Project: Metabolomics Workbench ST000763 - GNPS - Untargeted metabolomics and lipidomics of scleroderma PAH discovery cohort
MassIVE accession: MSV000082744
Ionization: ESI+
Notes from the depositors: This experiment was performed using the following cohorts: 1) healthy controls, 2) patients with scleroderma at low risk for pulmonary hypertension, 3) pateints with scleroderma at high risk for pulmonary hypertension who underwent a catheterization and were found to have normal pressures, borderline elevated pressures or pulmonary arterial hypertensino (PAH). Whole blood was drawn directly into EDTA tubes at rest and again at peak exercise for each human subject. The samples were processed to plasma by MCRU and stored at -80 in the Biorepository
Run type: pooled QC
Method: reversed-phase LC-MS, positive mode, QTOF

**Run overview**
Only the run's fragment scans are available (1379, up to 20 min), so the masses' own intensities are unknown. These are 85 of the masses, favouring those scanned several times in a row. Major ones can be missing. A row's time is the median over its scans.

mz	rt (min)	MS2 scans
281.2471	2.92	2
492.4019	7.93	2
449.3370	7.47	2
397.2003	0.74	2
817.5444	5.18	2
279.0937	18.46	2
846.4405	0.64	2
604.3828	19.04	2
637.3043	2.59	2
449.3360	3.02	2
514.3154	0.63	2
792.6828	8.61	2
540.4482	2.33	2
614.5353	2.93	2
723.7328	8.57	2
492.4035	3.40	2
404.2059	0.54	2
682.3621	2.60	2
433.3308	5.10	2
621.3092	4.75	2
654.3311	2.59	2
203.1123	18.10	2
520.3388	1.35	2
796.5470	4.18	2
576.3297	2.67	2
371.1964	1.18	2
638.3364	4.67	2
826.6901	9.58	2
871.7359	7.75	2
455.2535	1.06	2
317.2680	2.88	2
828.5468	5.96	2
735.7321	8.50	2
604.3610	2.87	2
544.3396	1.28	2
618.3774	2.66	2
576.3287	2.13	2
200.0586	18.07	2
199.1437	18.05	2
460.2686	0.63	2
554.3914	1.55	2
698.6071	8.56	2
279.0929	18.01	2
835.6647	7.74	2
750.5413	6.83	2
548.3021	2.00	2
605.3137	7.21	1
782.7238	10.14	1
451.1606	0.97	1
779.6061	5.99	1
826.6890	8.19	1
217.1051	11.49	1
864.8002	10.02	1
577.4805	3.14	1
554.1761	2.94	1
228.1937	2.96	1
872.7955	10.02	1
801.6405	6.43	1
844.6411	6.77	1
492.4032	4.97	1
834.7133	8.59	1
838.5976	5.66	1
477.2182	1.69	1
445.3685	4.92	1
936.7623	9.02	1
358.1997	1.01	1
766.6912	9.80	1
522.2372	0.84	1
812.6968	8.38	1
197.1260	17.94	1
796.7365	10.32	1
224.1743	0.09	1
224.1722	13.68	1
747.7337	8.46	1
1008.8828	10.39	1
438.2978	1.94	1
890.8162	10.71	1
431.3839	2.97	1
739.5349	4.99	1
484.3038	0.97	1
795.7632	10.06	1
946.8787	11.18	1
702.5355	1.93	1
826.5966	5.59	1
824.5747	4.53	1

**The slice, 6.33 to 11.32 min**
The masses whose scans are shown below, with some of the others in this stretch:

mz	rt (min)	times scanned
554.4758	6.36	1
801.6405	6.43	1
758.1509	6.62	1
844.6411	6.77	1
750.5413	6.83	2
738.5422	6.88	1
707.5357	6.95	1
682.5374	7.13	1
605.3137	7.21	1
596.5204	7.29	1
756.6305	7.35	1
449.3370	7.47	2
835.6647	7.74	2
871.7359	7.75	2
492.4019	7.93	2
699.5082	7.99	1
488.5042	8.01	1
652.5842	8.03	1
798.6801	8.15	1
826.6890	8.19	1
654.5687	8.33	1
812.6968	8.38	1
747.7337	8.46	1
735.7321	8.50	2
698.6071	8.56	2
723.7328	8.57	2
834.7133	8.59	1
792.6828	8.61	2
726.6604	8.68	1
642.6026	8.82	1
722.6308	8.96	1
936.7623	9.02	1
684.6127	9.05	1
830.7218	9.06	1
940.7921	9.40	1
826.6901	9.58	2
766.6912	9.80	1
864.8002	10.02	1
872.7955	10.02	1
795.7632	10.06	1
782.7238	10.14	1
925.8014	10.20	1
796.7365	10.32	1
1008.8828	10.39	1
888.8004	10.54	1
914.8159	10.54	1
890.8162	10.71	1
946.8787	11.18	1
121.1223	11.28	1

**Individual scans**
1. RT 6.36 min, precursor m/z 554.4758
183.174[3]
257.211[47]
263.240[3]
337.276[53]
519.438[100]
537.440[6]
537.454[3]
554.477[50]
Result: The fragments point to diacylglycerol: DG 12:0_18:2, C33H60O5, [M+NH4]+. Double-bond positions are not determined.
Assigned peaks:
m/z 554.477 C33H64NO5+ (precursor)
m/z 337.276 C21H37O3+
m/z 257.211 C15H29O3+

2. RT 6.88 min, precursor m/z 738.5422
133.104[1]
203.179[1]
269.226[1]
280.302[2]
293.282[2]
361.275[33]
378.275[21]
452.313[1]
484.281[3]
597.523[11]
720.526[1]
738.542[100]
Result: Composition C42H77NO7P+; not identified further.
Assigned peaks:
m/z 738.542 C42H77NO7P+ (precursor)
m/z 597.523 C40H69O3+
m/z 484.281 C25H43NO6P+
m/z 378.275 C23H38O4+•
m/z 361.275 C23H37O3+
m/z 280.302 C19H38N+
m/z 203.179 C15H23+

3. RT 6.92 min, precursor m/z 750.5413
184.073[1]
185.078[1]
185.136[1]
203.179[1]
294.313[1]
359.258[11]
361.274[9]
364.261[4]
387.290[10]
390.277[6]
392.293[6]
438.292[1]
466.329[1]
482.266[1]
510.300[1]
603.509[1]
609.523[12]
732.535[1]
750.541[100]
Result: Composition C43H77NO7P+; not identified further. Likely class: Glycerophospholipids.
Assigned peaks:
m/z 750.541 C43H77NO7P+ (precursor)
m/z 732.535 C43H75NO6P+ (H2O lost)
m/z 510.300 C27H45NO6P+
m/z 482.266 C25H41NO6P+
m/z 466.329 C23H49NO6P+
m/z 392.293 C20H43NO4P+
m/z 390.277 C20H41NO4P+
m/z 387.290 C25H39O3+
m/z 364.261 C18H39NO4P+
m/z 361.274 C23H37O3+
m/z 359.258 C23H35O3+
m/z 203.179 C15H23+
m/z 184.073 C5H15NO4P+

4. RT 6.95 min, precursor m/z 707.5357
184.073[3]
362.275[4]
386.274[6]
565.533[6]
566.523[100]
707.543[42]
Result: Tentative formulas, best first: C42H76O6P+, score 0.23. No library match.

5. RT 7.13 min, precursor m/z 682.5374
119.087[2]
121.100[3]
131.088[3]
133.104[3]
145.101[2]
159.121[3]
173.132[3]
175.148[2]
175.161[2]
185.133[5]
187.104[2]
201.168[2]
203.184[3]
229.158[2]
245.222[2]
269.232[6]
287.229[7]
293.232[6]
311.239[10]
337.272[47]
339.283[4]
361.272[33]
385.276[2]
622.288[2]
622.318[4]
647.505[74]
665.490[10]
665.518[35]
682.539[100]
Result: Level 3: DG 40:8 | C43H68O5 | [M+NH4]+. Only the total of carbons and double bonds is known.
Assigned peaks:
m/z 682.539 C43H72NO5+ (precursor)
m/z 665.518 C43H69O5+ (NH3 lost)
m/z 647.505 C43H67O4+ (H2O + NH3 lost)
m/z 361.272 C23H37O3+
m/z 311.239 C22H31O+
m/z 293.232 C15H33O5+
m/z 185.133 C14H17+
m/z 173.132 C13H17+

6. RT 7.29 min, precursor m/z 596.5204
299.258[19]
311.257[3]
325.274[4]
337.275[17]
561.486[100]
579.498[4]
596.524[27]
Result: Tentative composition C36H70NO5+.
Assigned peaks:
m/z 596.524 C36H70NO5+ (precursor)
m/z 579.498 C36H67O5+ (NH3 lost)
m/z 561.486 C36H65O4+ (H2O + NH3 lost)
m/z 337.275 C21H37O3+
m/z 299.258 C18H35O3+

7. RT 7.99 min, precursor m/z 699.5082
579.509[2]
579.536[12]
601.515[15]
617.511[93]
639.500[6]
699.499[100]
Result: Reads as inorganic or metal-containing ion.

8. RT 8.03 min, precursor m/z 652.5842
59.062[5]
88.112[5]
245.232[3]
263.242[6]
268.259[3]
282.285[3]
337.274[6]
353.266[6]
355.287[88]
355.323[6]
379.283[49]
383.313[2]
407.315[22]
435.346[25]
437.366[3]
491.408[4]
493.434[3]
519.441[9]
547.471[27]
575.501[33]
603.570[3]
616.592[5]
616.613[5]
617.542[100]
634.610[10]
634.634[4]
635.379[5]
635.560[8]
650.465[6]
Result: Tentative composition C40H78NO5+.

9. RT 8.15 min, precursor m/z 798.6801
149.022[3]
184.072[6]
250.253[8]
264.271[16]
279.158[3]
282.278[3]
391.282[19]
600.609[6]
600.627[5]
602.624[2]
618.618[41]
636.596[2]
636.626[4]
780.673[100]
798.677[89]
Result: [M+H]+ of C47H91NO8. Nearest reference: HexCer 41:1;O2; the fit is partial.
Assigned peaks:
m/z 798.677 C47H92NO8+ (precursor)
m/z 780.673 C47H90NO7+ (H2O lost)
m/z 618.618 C41H80NO2+
m/z 600.609 C41H78NO+
m/z 282.278 C18H36NO+
m/z 250.253 C17H32N+

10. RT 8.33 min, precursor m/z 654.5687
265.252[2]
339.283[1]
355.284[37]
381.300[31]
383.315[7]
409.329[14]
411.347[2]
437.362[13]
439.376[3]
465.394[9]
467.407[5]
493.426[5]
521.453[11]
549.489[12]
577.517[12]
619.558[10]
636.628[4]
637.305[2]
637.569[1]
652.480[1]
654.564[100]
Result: Composition C39H76NO6+; not identified further. Likely class: Glycerolipids.
Assigned peaks:
m/z 654.564 C39H76NO6+ (precursor)
m/z 619.558 C39H73NO4+•
m/z 549.489 C35H65O4+
m/z 493.426 C31H57O4+
m/z 465.394 C29H53O4+
m/z 437.362 C27H49O4+
m/z 411.347 C25H47O4+
m/z 383.315 C23H43O4+
m/z 381.300 C23H41O4+
m/z 355.284 C21H39O4+
m/z 265.252 C18H33O+

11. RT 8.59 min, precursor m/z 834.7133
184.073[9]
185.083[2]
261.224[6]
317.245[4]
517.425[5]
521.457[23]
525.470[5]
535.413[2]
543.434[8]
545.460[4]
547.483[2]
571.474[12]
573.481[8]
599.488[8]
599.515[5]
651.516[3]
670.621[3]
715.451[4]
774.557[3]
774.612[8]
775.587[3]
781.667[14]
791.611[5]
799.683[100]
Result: Tentative composition C51H96NO7+.
Assigned peaks:
m/z 799.683 C51H91O6+ (H2O + NH3 lost)
m/z 781.667 C51H89O5+ (2 H2O + NH3 lost)
m/z 599.488 C35H67O7+
m/z 545.460 C35H61O4+
m/z 521.457 C33H61O4+
m/z 517.425 C33H57O4+

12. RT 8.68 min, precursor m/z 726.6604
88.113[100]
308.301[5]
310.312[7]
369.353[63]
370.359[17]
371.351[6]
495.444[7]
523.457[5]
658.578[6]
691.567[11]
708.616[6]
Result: Composition C44H88NO6+; not identified further.
Assigned peaks:
m/z 495.444 C31H59O4+
m/z 371.351 C23H47O3+
m/z 369.353 C27H45+
m/z 310.312 C20H40NO+

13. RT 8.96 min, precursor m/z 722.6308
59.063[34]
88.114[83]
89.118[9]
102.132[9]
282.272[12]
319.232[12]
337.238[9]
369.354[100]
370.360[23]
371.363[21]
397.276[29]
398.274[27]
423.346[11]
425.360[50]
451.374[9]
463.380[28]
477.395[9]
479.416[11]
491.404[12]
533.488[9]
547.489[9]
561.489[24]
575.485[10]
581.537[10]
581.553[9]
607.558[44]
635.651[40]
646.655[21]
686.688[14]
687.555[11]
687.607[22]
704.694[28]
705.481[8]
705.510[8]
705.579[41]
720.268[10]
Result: Tentative composition C44H84NO6+.

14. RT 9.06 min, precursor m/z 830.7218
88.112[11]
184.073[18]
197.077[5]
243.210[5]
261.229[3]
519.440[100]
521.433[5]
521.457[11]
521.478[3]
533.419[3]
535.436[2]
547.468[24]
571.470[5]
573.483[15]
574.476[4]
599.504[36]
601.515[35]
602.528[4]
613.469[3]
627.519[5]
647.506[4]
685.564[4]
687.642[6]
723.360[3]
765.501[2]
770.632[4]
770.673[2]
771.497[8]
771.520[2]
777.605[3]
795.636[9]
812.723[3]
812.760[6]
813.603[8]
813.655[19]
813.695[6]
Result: Tentative composition C52H96NO6+. A better scan would help confirm this.
Assigned peaks:
m/z 813.695 C52H93O6+ (NH3 lost)
m/z 687.642 C49H83O+
m/z 599.504 C39H67O4+
m/z 571.470 C37H63O4+
m/z 521.457 C33H61O4+
m/z 519.440 C33H59O4+
m/z 243.210 C18H27+

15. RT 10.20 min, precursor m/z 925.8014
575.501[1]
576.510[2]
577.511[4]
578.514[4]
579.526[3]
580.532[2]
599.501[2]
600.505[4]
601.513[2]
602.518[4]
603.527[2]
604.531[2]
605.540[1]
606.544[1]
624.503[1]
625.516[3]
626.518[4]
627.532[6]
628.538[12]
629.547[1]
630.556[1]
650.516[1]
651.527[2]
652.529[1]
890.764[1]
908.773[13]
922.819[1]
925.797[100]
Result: Tentative composition C59H106NO6+. The selected precursor is its M+1 isotope peak.

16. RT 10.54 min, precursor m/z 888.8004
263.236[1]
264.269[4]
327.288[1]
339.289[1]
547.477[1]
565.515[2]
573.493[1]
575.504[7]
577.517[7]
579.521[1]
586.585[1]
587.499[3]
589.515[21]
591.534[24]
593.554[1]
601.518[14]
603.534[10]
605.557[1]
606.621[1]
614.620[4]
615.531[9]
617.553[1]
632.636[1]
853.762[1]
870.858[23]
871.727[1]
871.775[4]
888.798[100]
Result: triacylglycerol; TG 53:3; C56H102O6; [M+NH4]+. Sum composition; the individual chains are not resolved.
Assigned peaks:
m/z 888.798 C56H106NO6+ (precursor)
m/z 871.775 C56H103O6+ (NH3 lost)
m/z 853.762 C56H101O5+ (H2O + NH3 lost)
m/z 617.553 C40H73O4+
m/z 603.534 C39H71O4+
m/z 601.518 C39H69O4+
m/z 593.554 C38H73O4+
m/z 591.534 C38H71O4+
m/z 577.517 C37H69O4+
m/z 575.504 C37H67O4+
m/z 264.269 C18H34N+

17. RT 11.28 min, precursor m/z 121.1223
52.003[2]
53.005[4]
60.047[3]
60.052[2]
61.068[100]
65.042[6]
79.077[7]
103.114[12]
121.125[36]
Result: Tentative composition C6H17O2+. Some main peaks are unassigned, so the spectrum may be mixed.

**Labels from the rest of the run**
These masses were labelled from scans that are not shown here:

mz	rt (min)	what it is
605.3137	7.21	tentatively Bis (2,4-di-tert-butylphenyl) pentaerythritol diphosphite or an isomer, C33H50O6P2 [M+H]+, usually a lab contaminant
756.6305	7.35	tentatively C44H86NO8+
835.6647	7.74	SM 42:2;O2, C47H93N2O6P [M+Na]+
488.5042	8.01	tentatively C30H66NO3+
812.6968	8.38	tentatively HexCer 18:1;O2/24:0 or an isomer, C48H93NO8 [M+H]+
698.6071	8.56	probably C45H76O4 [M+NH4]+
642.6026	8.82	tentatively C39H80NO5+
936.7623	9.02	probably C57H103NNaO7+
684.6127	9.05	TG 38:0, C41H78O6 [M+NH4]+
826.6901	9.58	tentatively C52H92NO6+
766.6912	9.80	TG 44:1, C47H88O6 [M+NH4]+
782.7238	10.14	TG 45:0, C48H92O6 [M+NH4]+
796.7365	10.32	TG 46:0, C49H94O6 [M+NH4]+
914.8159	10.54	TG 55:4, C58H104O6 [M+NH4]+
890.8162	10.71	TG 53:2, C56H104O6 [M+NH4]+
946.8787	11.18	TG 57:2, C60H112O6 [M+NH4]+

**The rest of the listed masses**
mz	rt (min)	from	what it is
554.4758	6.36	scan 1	DG 12:0_18:2, C33H60O5 [M+NH4]+
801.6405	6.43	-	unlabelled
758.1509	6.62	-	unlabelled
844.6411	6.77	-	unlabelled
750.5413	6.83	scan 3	C43H77NO7P+
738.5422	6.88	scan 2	C42H77NO7P+
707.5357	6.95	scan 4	unlabelled
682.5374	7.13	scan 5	DG 40:8, C43H68O5 [M+NH4]+
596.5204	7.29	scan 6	tentatively C36H70NO5+
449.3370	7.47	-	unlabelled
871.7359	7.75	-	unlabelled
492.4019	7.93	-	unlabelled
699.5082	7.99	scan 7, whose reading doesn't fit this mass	unlabelled
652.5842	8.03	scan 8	tentatively C40H78NO5+
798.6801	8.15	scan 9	tentatively HexCer 41:1;O2 or an isomer, C47H91NO8 [M+H]+
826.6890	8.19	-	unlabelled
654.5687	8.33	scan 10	C39H76NO6+
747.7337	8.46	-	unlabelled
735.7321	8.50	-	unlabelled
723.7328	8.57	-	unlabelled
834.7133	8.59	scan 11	tentatively C51H96NO7+
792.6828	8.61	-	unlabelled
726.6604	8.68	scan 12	C44H88NO6+
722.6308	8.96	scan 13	tentatively C44H84NO6+
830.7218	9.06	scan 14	tentatively C52H96NO6+
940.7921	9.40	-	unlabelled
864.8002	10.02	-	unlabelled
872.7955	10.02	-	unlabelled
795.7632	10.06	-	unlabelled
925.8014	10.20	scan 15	perhaps an isotope peak of C59H106NO6+
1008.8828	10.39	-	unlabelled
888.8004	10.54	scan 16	TG 53:3, C56H102O6 [M+NH4]+
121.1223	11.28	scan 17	tentatively C6H17O2+ (the spectrum may be mixed)